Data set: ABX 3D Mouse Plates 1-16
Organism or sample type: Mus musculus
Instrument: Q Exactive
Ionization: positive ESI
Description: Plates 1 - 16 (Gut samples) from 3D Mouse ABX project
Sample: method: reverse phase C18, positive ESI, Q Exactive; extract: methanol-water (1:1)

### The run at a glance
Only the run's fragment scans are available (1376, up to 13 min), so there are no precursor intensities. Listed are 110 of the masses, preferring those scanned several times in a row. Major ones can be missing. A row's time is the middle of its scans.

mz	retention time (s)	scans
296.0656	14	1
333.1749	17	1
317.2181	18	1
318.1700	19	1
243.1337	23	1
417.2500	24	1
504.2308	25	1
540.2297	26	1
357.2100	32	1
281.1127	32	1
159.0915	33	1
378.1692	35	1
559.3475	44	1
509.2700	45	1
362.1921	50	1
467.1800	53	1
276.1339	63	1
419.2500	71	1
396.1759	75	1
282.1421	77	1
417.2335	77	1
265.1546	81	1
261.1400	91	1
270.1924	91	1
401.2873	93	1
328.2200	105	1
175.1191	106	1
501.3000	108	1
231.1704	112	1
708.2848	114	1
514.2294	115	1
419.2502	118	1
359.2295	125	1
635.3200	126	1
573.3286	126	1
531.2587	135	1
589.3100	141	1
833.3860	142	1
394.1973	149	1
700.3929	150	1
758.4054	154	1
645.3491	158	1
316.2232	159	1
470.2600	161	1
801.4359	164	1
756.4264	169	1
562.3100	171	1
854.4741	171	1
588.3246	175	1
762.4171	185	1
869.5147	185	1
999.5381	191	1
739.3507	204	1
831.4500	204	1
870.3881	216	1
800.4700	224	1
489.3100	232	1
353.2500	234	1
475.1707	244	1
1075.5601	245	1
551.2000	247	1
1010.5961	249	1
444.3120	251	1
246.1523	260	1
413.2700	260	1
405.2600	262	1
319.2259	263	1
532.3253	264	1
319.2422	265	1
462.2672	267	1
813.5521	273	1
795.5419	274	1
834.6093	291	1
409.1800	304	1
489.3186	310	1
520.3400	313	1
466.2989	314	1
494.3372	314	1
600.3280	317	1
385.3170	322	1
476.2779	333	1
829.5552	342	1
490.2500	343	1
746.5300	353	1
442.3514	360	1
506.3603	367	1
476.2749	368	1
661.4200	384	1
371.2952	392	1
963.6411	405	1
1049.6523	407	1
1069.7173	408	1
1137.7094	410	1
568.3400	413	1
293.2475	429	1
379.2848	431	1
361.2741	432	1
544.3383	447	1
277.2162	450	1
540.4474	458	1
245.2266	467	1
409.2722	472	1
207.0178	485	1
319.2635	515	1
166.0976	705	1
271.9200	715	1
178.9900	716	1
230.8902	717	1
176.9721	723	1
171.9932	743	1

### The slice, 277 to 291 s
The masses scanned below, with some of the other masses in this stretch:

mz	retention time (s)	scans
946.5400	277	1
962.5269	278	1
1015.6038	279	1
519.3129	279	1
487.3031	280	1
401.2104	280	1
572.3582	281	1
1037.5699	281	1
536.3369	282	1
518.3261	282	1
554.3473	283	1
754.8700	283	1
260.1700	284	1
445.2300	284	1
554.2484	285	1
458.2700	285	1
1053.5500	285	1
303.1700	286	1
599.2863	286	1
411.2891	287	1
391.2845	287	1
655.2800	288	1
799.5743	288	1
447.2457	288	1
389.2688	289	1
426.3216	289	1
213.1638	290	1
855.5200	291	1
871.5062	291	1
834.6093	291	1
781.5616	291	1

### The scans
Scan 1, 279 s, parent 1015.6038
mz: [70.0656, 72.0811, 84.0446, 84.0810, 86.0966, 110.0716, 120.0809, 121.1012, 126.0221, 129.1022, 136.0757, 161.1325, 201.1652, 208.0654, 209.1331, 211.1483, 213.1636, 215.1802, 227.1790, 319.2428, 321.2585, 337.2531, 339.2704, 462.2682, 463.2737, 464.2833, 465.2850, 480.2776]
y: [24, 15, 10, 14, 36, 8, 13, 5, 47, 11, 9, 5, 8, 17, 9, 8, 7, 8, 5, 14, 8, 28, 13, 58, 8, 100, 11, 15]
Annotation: Fragments with one fitting formula: 136.0757 C8H10NO+, 120.0809 C8H10N+, 110.0716 C5H8N3+, 86.0966 C5H12N+, 84.0810 C5H10N+, 84.0446 C4H6NO+, 72.0811 C4H10N+, 70.0656 C4H8N+. Possible markers: 86.0966 (leucine or isoleucine immonium), 70.0656 (proline immonium).

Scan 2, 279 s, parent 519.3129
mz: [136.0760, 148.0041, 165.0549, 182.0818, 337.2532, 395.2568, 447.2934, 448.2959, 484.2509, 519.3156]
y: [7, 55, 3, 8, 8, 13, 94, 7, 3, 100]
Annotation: Tentatively CCCCCCCOCCOCCOCCOCCOCCOCCOCCOCCC(=O)O (C24H48O10, [M+Na]+). This scan alone may not settle the call. Estimated probability 0.57.
Peaks:
447.2934 = C21H44NaO8+ (C3H4O2 lost)
519.3156 = precursor
Candidates for C24H48O10 [M+Na]+, with the chance of each:
CCCCCCCOCCOCCOCCOCCOCCOCCOCCOCCC(=O)O (0.57)
something else (0.43)

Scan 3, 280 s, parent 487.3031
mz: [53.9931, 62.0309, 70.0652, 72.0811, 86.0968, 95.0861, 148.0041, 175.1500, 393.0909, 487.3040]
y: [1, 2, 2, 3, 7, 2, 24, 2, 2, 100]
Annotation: Fragments with one fitting formula: 95.0861 C7H11+, 86.0968 C5H12N+, 72.0811 C4H10N+, 70.0652 C4H8N+. Possible markers: 86.0968 (leucine or isoleucine immonium).

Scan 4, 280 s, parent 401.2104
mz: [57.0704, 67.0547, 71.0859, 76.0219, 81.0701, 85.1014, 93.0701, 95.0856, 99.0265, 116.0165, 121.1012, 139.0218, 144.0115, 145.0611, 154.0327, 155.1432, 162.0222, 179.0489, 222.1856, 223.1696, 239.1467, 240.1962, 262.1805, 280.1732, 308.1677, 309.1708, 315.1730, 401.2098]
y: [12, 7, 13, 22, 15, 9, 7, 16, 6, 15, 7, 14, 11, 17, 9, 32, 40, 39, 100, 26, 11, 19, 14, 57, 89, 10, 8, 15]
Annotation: Likely formula C19H32N2O5S ([M+H]+, ion C19H33N2O5S+). Estimated probability 0.80.
Peaks:
57.0704 = C4H9+
67.0547 = C5H7+
71.0859 = C5H11+
76.0219 = C2H6NS+
81.0701 = C6H9+
85.1014 = C6H13+
93.0701 = C7H9+
95.0856 = C7H11+
99.0265 = C5H7S+
116.0165 = C4H6NOS+
121.1012 = C9H13+
139.0218 = C7H7OS+
144.0115 = C5H6NO2S+
145.0611 = C5H9N2O3+
154.0327 = C7H8NOS+
155.1432 = C10H19O+
162.0222 = C5H8NO3S+
222.1856 = C14H24NO+
223.1696 = C14H23O2+
239.1467 = C14H23OS+
240.1962 = C14H26NO2+
262.1805 = C16H24NO2+
280.1732 = C16H26NOS+
308.1677 = C17H26NO2S+ (C2H7NO3 lost)
315.1730 = C15H27N2O3S+ (C4H6O2 lost)
401.2098 = precursor

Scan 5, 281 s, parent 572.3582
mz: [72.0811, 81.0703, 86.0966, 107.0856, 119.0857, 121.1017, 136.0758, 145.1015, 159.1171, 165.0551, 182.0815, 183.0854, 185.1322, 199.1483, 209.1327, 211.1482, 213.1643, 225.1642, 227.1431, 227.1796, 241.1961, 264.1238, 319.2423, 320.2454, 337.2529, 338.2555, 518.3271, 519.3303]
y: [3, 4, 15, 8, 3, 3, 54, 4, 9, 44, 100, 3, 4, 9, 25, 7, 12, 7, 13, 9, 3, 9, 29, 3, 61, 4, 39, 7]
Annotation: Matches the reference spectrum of Tyr-CA. Formula C33H49NO7, ion [M+H]+, structure CC(CCC(=O)NC(Cc1ccc(O)cc1)C(=O)O)C1CCC2C3C(O)CC4CC(O)CCC4(C)C3CC(O)C12C.
Peaks:
81.0703 = C6H9+
107.0856 = C8H11+
119.0857 = C9H11+
121.1017 = C9H13+
136.0758 = C8H10NO+ tyrosine immonium
145.1015 = C11H13+
159.1171 = C12H15+
165.0551 = C9H9O3+ (piece *C(Cc1ccc(O)cc1)C(=O)O)
182.0815 = C9H12NO3+ (piece *NC(Cc1ccc(O)cc1)C(=O)O)
185.1322 = C14H17+
199.1483 = C15H19+
209.1327 = C16H17+
211.1482 = C16H19+
213.1643 = C16H21+
225.1642 = C17H21+
227.1431 = C16H19O+
227.1796 = C17H23+
241.1961 = C18H25+
264.1238 = C14H18NO4+ (piece *C(C)CCC(=O)NC(Cc1ccc(O)cc1)C(=O)O)
319.2423 = C24H31+
337.2529 = C24H33O+
518.3271 = C33H44NO4+ (3 H2O lost)

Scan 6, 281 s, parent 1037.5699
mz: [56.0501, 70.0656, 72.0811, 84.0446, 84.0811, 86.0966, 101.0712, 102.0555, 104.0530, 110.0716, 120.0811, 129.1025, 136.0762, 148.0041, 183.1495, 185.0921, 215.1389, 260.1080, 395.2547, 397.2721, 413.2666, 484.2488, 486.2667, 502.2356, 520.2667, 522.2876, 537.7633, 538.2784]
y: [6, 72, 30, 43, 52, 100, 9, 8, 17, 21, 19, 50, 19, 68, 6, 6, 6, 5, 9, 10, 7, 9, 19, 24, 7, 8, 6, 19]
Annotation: Fragments with one fitting formula: 136.0762 C8H10NO+, 120.0811 C8H10N+, 110.0716 C5H8N3+, 102.0555 C4H8NO2+, 101.0712 C4H9N2O+, 86.0966 C5H12N+, 84.0811 C5H10N+, 84.0446 C4H6NO+, 72.0811 C4H10N+, 70.0656 C4H8N+, 56.0501 C3H6N+. Possible markers: 136.0762 (tyrosine immonium), 120.0811 (phenylalanine immonium), 110.0716 (histidine immonium).

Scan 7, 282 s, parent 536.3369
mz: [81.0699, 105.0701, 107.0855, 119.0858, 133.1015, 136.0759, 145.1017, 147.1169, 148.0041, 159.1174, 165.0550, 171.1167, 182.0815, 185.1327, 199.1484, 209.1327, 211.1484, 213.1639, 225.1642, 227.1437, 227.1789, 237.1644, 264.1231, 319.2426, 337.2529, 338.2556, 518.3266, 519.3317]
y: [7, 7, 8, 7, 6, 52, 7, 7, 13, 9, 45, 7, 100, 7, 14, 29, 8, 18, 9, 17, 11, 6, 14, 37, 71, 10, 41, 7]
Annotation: Elutes with scan 5, and the two masses fit one molecule, C33H49NO7, as [M+H]+ there and [M+H-2H2O]+ here. Neutral formula C33H49NO7 ([M+H-2H2O]+); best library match Tyr-CA, SMILES CC(CCC(=O)NC(Cc1ccc(O)cc1)C(=O)O)C1CCC2C3C(O)CC4CC(O)CCC4(C)C3CC(O)C12C. Could also be Tyr-aMCA (CC(CCC(=O)NC(Cc1ccc(O)cc1)C(=O)O)C1CCC2C3C(O)C(O)C4CC(O)CCC4(C)C3CCC12C).
Peaks:
107.0855 = C8H11+
133.1015 = C10H13+
136.0759 = C8H10NO+
145.1017 = C11H13+
147.1169 = C11H15+
159.1174 = C12H15+
165.0550 = C9H9O3+
171.1167 = C13H15+
182.0815 = C9H12NO3+
185.1327 = C14H17+
199.1484 = C15H19+
209.1327 = C16H17+
211.1484 = C16H19+
213.1639 = C16H21+
225.1642 = C17H21+
227.1437 = C16H19O+
227.1789 = C17H23+
237.1644 = C18H21+
264.1231 = C14H18NO4+
319.2426 = C24H31+
337.2529 = C24H33O+
518.3266 = C33H44NO4+ (H2O lost)

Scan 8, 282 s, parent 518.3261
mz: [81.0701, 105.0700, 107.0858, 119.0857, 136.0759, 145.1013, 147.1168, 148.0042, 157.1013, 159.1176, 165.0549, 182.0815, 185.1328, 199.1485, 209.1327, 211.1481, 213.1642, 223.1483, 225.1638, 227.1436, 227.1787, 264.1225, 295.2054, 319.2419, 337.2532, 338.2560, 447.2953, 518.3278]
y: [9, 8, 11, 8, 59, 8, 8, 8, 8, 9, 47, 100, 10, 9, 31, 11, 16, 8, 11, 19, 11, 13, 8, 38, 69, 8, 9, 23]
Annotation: Level 3: related to the [M+H-2H2O]+ ion of Tyr-DCA, CC(CCC(=O)NC(Cc1ccc(O)cc1)C(=O)O)C1CCC2C3CCC4CC(O)CCC4(C)C3CC(O)C12C, with -H2 (-2.0157 Da). That gives C33H44NO4+. Treat the relationship as a lead only.
Peaks:
81.0701 = C6H9+
105.0700 = C8H9+
107.0858 = C8H11+
119.0857 = C9H11+
136.0759 = C8H10NO+
145.1013 = C11H13+
147.1168 = C11H15+
157.1013 = C12H13+
159.1176 = C12H15+
165.0549 = C9H9O3+
182.0815 = C9H12NO3+
185.1328 = C14H17+
199.1485 = C15H19+
209.1327 = C16H17+
211.1481 = C16H19+
213.1642 = C16H21+
223.1483 = C17H19+
225.1638 = C17H21+
227.1436 = C16H19O+
264.1225 = C14H18NO4+
295.2054 = C21H27O+
319.2419 = C24H31+
337.2532 = C24H33O+
518.3278 = precursor

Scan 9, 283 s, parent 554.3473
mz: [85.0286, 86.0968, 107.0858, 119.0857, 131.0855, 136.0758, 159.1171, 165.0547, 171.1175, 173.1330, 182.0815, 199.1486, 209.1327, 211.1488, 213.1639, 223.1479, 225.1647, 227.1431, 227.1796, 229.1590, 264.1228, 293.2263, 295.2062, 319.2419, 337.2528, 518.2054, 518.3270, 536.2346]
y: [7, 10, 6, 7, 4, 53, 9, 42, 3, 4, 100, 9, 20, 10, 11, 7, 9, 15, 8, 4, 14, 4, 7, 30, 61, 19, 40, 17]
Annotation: [M+H-H2O]+, C33H49NO7, CC(CCC(=O)NC(Cc1ccc(O)cc1)C(=O)O)C1CCC2C3C(O)CC4CC(O)CCC4(C)C3CC(O)C12C, Tyr-CA [level 2].
Peaks:
107.0858 = C8H11+
119.0857 = C9H11+
131.0855 = C10H11+
136.0758 = C8H10NO+ tyrosine immonium
159.1171 = C12H15+
165.0547 = C9H9O3+ (piece *C(Cc1ccc(O)cc1)C(=O)O)
182.0815 = C9H12NO3+ (piece *NC(Cc1ccc(O)cc1)C(=O)O)
199.1486 = C15H19+
209.1327 = C16H17+
211.1488 = C16H19+
213.1639 = C16H21+
223.1479 = C17H19+
225.1647 = C17H21+
227.1431 = C16H19O+
227.1796 = C17H23+
229.1590 = C16H21O+
264.1228 = C14H18NO4+ (piece *C(C)CCC(=O)NC(Cc1ccc(O)cc1)C(=O)O)
293.2263 = C22H29+
295.2062 = C21H27O+
319.2419 = C24H31+
337.2528 = C24H33O+
518.3270 = C33H44NO4+ (2 H2O lost)

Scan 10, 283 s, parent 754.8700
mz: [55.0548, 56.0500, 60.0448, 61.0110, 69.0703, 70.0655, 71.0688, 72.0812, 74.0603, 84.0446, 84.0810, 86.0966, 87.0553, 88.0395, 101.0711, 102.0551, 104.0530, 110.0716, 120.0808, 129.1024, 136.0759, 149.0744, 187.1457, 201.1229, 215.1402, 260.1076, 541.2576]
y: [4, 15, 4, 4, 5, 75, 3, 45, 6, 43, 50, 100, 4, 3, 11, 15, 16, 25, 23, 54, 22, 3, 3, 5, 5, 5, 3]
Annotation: Fragments with one fitting formula: 136.0759 C8H10NO+, 120.0808 C8H10N+, 110.0716 C5H8N3+, 102.0551 C4H8NO2+, 101.0711 C4H9N2O+, 86.0966 C5H12N+, 84.0810 C5H10N+, 84.0446 C4H6NO+, 74.0603 C3H8NO+, 72.0812 C4H10N+, 70.0655 C4H8N+, 69.0703 C5H9+, 56.0500 C3H6N+. Possible markers: 136.0759 (tyrosine immonium), 120.0808 (phenylalanine immonium), 110.0716 (histidine immonium).

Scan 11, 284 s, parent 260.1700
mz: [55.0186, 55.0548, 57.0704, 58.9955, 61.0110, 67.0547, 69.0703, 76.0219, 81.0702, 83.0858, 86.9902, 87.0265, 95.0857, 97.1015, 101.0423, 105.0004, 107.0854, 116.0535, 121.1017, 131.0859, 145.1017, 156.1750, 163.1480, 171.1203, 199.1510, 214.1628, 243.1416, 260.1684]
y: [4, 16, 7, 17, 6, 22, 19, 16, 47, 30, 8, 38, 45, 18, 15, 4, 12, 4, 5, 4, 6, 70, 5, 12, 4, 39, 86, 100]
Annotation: Fragments with one fitting formula: 156.1750 C10H22N+, 97.1015 C7H13+, 95.0857 C7H11+, 83.0858 C6H11+, 81.0702 C6H9+, 69.0703 C5H9+, 67.0547 C5H7+, 57.0704 C4H9+, 55.0548 C4H7+, 55.0186 C3H3O+.

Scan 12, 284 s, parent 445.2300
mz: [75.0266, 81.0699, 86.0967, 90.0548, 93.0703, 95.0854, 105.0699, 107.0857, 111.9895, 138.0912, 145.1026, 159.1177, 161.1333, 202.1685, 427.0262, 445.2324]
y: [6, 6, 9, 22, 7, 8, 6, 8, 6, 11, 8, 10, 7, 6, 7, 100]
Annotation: Fragments with one fitting formula: 161.1333 C12H17+, 159.1177 C12H15+, 107.0857 C8H11+, 105.0699 C8H9+, 95.0854 C7H11+, 93.0703 C7H9+, 90.0548 C3H8NO2+, 86.0967 C5H12N+, 81.0699 C6H9+. Possible markers: 86.0967 (leucine or isoleucine immonium).

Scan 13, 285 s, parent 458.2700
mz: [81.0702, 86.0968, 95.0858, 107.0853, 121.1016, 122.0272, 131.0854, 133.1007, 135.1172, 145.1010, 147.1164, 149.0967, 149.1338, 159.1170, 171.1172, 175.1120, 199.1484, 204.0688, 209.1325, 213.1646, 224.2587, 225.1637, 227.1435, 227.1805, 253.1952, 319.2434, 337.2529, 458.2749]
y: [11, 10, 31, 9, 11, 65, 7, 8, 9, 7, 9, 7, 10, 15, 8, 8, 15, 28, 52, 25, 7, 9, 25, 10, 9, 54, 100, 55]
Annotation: Best ion formula, uncertain: C27H40NO3S+. Estimated probability 0.54.
Peaks:
81.0702 = C6H9+
86.0968 = C5H12N+
95.0858 = C7H11+
107.0853 = C8H11+
121.1016 = C9H13+
122.0272 = C3H8NO2S+
131.0854 = C10H11+
133.1007 = C10H13+
135.1172 = C10H15+
145.1010 = C11H13+
147.1164 = C11H15+
149.0967 = C10H13O+
159.1170 = C12H15+
171.1172 = C13H15+
175.1120 = C12H15O+
199.1484 = C15H19+
204.0688 = C8H14NO3S+
209.1325 = C16H17+
213.1646 = C16H21+
225.1637 = C17H21+
227.1435 = C16H19O+
227.1805 = C17H23+
253.1952 = C19H25+
319.2434 = C24H31+
337.2529 = C24H33O+
458.2749 = precursor

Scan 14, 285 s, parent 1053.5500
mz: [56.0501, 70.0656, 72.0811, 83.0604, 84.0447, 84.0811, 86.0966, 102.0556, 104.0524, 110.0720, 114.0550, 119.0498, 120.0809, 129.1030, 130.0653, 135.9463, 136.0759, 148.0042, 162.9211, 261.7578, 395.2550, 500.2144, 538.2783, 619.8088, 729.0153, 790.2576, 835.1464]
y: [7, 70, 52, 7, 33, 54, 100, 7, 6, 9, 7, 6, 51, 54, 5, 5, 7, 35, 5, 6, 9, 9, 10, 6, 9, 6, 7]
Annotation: Fragments with one fitting formula: 136.0759 C8H10NO+, 130.0653 C9H8N+, 120.0809 C8H10N+, 114.0550 C5H8NO2+, 102.0556 C4H8NO2+, 86.0966 C5H12N+, 84.0811 C5H10N+, 84.0447 C4H6NO+, 83.0604 C4H7N2+, 72.0811 C4H10N+, 70.0656 C4H8N+, 56.0501 C3H6N+. Possible markers: 120.0809 (phenylalanine immonium), 86.0966 (leucine or isoleucine immonium), 84.0811 (lysine or pipecolate immonium).

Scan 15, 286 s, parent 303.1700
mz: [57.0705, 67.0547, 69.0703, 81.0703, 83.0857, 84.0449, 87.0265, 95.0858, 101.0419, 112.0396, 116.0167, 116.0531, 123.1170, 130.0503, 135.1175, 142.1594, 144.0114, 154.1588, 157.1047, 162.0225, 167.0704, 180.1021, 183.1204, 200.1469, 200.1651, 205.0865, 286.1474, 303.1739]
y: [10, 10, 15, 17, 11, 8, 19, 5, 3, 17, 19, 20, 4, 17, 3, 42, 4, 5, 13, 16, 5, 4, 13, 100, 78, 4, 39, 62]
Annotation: Fragments with one fitting formula: 142.1594 C9H20N+, 130.0503 C5H8NO3+, 112.0396 C5H6NO2+, 84.0449 C4H6NO+, 83.0857 C6H11+, 81.0703 C6H9+, 69.0703 C5H9+, 67.0547 C5H7+, 57.0705 C4H9+.

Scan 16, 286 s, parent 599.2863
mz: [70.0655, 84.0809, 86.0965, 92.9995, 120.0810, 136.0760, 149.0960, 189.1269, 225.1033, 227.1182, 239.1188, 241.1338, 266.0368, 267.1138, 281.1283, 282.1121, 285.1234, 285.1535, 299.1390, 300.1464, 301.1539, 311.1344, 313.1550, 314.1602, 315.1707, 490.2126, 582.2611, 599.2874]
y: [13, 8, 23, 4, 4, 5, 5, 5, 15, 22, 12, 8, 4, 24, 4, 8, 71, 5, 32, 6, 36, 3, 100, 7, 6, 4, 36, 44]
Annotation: Likely formula C34H38N4O6 ([M+H]+, ion C34H39N4O6+). Estimated probability 0.96.
Peaks:
70.0655 = C4H8N+
84.0809 = C5H10N+
86.0965 = C5H12N+
136.0760 = C8H10NO+
149.0960 = C10H13O+
189.1269 = C13H17O+
225.1033 = C14H13N2O+
227.1182 = C14H15N2O+
239.1188 = C15H15N2O+
241.1338 = C15H17N2O+
267.1138 = C16H15N2O2+
282.1121 = C17H16NO3+
285.1234 = C16H17N2O3+
299.1390 = C17H19N2O3+
301.1539 = C17H21N2O3+
313.1550 = C18H21N2O3+
315.1707 = C18H23N2O3+
490.2126 = C31H28N3O3+
582.2611 = C34H36N3O6+ (NH3 lost)
599.2874 = precursor
Candidates for C34H38N4O6 [M+H]+, with the chance of each:
C=CC1=C(C)C(=Cc2[nH]c(Cc3[nH]c(C=C4NC(=O)C(C)=C4C=C)c(C)c3CCC(=O)O)c(CCC(=O)OC)c2C)NC1=O (0.11)
C=CC1=C(C)C(=O)NC1=Cc1[nH]c(Cc2[nH]c(C=C3NC(=O)C(C)=C3C=C)c(C)c2CCC(=O)OC)c(CCC(=O)O)c1C (0.05)
C=CC1=C(C)C(=O)NC1=CC1=NC(C(C)c2[nH]c(C=C3NC(=O)C(C)=C3C=C)c(C)c2CCC(=O)O)C(CCC(=O)O)=C1C (0.05)
something else (0.79)

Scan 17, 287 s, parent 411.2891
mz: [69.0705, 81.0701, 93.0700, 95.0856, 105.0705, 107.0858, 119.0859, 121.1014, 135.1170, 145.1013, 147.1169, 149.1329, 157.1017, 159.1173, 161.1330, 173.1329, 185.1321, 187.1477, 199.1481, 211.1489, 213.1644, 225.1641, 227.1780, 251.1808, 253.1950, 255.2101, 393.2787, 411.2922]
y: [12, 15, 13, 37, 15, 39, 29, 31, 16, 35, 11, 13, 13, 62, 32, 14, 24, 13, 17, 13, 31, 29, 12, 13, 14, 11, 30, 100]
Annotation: Level 3: related to the [M+H-2H2O]+ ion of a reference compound, CC(C=CC(=O)O)C1CCC2C3CCC4CC(O)CCC4(C)C3CC(O)C12C, with +C3H4O (+56.0262 Da). That gives C27H39O3+. The link is tentative.
Peaks:
95.0856 = C7H11+
105.0705 = C8H9+
107.0858 = C8H11+
119.0859 = C9H11+
121.1014 = C9H13+
135.1170 = C10H15+
145.1013 = C11H13+
147.1169 = C11H15+
149.1329 = C11H17+
157.1017 = C12H13+
159.1173 = C12H15+
161.1330 = C12H17+
173.1329 = C13H17+
185.1321 = C14H17+
187.1477 = C14H19+
199.1481 = C15H19+
211.1489 = C16H19+
213.1644 = C16H21+
225.1641 = C17H21+
253.1950 = C19H25+
255.2101 = C19H27+
393.2787 = C27H37O2+ (H2O lost)
411.2922 = precursor

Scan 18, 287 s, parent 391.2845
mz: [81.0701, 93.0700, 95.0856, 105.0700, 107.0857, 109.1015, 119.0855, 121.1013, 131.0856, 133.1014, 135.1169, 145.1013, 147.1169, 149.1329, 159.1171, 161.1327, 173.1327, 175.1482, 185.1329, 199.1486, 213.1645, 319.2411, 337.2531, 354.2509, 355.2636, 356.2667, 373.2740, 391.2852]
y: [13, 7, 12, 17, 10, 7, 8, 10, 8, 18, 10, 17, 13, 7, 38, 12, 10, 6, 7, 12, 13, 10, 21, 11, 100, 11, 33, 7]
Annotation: Likely formula C24H38O4 ([M+H]+, ion C24H39O4+). Estimated probability 0.81. Class: Steroids and steroid derivatives.
Peaks:
81.0701 = C6H9+
93.0700 = C7H9+
95.0856 = C7H11+
105.0700 = C8H9+
107.0857 = C8H11+
109.1015 = C8H13+
119.0855 = C9H11+
121.1013 = C9H13+
131.0856 = C10H11+
133.1014 = C10H13+
135.1169 = C10H15+
145.1013 = C11H13+
147.1169 = C11H15+
149.1329 = C11H17+
159.1171 = C12H15+
161.1327 = C12H17+
173.1327 = C13H17+
175.1482 = C13H19+
185.1329 = C14H17+
199.1486 = C15H19+
213.1645 = C16H21+
319.2411 = C24H31+
337.2531 = C24H33O+ (3 H2O lost)
355.2636 = C24H35O2+ (2 H2O lost)
373.2740 = C24H37O3+ (H2O lost)
391.2852 = precursor
Candidates for C24H38O4 [M+H]+, with the chance of each:
CC(CCC(=O)O)C1CCC2C3CC(=O)C4CC(O)CCC4(C)C3CCC12C (0.09)
3beta,7beta-Dihydroxychol-5-en-24-oic Acid, CC(CCC(=O)O)C1CCC2C3C(O)C=C4CC(O)CCC4(C)C3CCC12C (0.05)
something else (0.86)

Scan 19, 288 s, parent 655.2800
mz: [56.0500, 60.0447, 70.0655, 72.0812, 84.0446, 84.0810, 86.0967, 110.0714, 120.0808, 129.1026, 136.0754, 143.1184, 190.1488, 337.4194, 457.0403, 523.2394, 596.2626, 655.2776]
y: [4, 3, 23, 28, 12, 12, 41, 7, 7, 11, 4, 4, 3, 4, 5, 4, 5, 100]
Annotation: Mass differences fit C5H8O4 to 523.2394. Fragments with one fitting formula: 143.1184 C7H15N2O+, 120.0808 C8H10N+, 110.0714 C5H8N3+, 86.0967 C5H12N+, 84.0810 C5H10N+, 84.0446 C4H6NO+, 72.0812 C4H10N+, 70.0655 C4H8N+, 60.0447 C2H6NO+, 56.0500 C3H6N+. Possible markers: 120.0808 (phenylalanine immonium), 110.0714 (histidine immonium), 86.0967 (leucine or isoleucine immonium).

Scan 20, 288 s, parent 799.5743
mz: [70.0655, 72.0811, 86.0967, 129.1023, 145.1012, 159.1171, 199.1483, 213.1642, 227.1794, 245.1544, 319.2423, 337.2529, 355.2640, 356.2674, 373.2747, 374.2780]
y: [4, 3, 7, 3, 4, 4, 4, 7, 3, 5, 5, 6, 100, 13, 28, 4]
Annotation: Best ion formula, uncertain: C48H79O9+. Another ion of the same compound would help confirm this. Estimated probability 0.59.
Peaks:
159.1171 = C12H15+
213.1642 = C16H21+
245.1544 = C16H21O2+
319.2423 = C24H31+
337.2529 = C24H33O+
355.2640 = C24H35O2+
373.2747 = C24H37O3+

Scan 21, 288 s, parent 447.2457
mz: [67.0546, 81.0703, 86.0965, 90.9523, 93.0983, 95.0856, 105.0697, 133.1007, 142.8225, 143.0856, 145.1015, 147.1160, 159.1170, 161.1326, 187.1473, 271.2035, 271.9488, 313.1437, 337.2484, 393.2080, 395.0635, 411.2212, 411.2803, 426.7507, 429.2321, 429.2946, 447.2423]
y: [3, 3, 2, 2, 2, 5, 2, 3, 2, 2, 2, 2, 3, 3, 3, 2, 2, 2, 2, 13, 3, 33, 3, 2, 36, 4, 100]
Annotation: Fragments with one fitting formula: 161.1326 C12H17+, 159.1170 C12H15+, 145.1015 C11H13+, 143.0856 C11H11+, 105.0697 C8H9+, 95.0856 C7H11+, 86.0965 C5H12N+, 81.0703 C6H9+, 67.0546 C5H7+.

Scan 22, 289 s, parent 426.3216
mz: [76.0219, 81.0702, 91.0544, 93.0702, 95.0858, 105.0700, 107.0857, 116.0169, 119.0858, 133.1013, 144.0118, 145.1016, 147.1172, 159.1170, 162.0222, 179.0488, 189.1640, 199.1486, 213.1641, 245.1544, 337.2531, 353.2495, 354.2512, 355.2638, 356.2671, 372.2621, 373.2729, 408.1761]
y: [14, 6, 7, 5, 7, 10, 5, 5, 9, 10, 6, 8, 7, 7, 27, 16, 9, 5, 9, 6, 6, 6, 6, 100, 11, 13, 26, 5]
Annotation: C24H40O5, [M+NH4]+: cholic acid or an isomer (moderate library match). CC(CCC(=O)O)C1CCC2C3C(O)CC4CC(O)CCC4(C)C3CC(O)C12C.
Peaks:
81.0702 = C6H9+
91.0544 = C7H7+
93.0702 = C7H9+
95.0858 = C7H11+
105.0700 = C8H9+
107.0857 = C8H11+
119.0858 = C9H11+
133.1013 = C10H13+
145.1016 = C11H13+
147.1172 = C11H15+
159.1170 = C12H15+
199.1486 = C15H19+
213.1641 = C16H21+
337.2531 = C24H33O+
355.2638 = C24H35O2+
373.2729 = C24H37O3+ (2 H2O + NH3 lost)

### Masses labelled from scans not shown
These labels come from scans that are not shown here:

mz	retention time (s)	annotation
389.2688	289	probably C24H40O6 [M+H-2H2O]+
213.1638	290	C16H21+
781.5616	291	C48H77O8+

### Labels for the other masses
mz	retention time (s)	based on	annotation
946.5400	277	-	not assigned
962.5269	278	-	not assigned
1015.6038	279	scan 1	not assigned
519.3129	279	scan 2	tentatively CCCCCCCOCCOCCOCCOCCOCCOCCOCCOCCC(=O)O, C24H48O10 [M+Na]+, usually a lab contaminant
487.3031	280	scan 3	not assigned
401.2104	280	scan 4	probably C19H32N2O5S [M+H]+
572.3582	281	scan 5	putatively Tyr-CA, C33H49NO7 [M+H]+
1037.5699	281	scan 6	not assigned
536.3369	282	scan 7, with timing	probably [M+H-2H2O]+ of the molecule that gives 572.3582 (putatively Tyr-CA)
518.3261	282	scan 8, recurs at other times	C33H44NO4+ (perhaps background, or a peak's tail)
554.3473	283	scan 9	putatively Tyr-CA, C33H49NO7 [M+H-H2O]+
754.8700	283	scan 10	not assigned
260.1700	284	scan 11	not assigned
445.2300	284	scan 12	not assigned
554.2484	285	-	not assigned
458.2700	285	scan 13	tentatively C27H40NO3S+
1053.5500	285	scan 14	not assigned
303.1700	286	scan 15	not assigned
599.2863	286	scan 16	probably C34H38N4O6 [M+H]+
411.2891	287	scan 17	C27H39O3+
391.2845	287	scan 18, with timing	probably [M+H-H2O]+ of the molecule that gives 426.3216 (tentatively cholic acid or an isomer)
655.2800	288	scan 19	not assigned
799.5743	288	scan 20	tentatively C48H79O9+
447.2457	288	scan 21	not assigned
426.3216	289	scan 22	tentatively cholic acid or an isomer, C24H40O5 [M+NH4]+
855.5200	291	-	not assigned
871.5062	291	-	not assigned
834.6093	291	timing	probably [2M+NH4]+ of the molecule that gives 426.3216 (tentatively cholic acid or an isomer)

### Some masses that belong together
- At 281 s, 2 masses probably come from one molecule, putatively Tyr-CA (C33H49NO7): 572.3582 [M+H]+ and 536.3369 [M+H-2H2O]+.
- At 289 s, 3 masses probably come from one molecule, tentatively cholic acid or an isomer (C24H40O5): 426.3216 [M+NH4]+, 391.2845 [M+H-H2O]+ and 834.6093 [2M+NH4]+.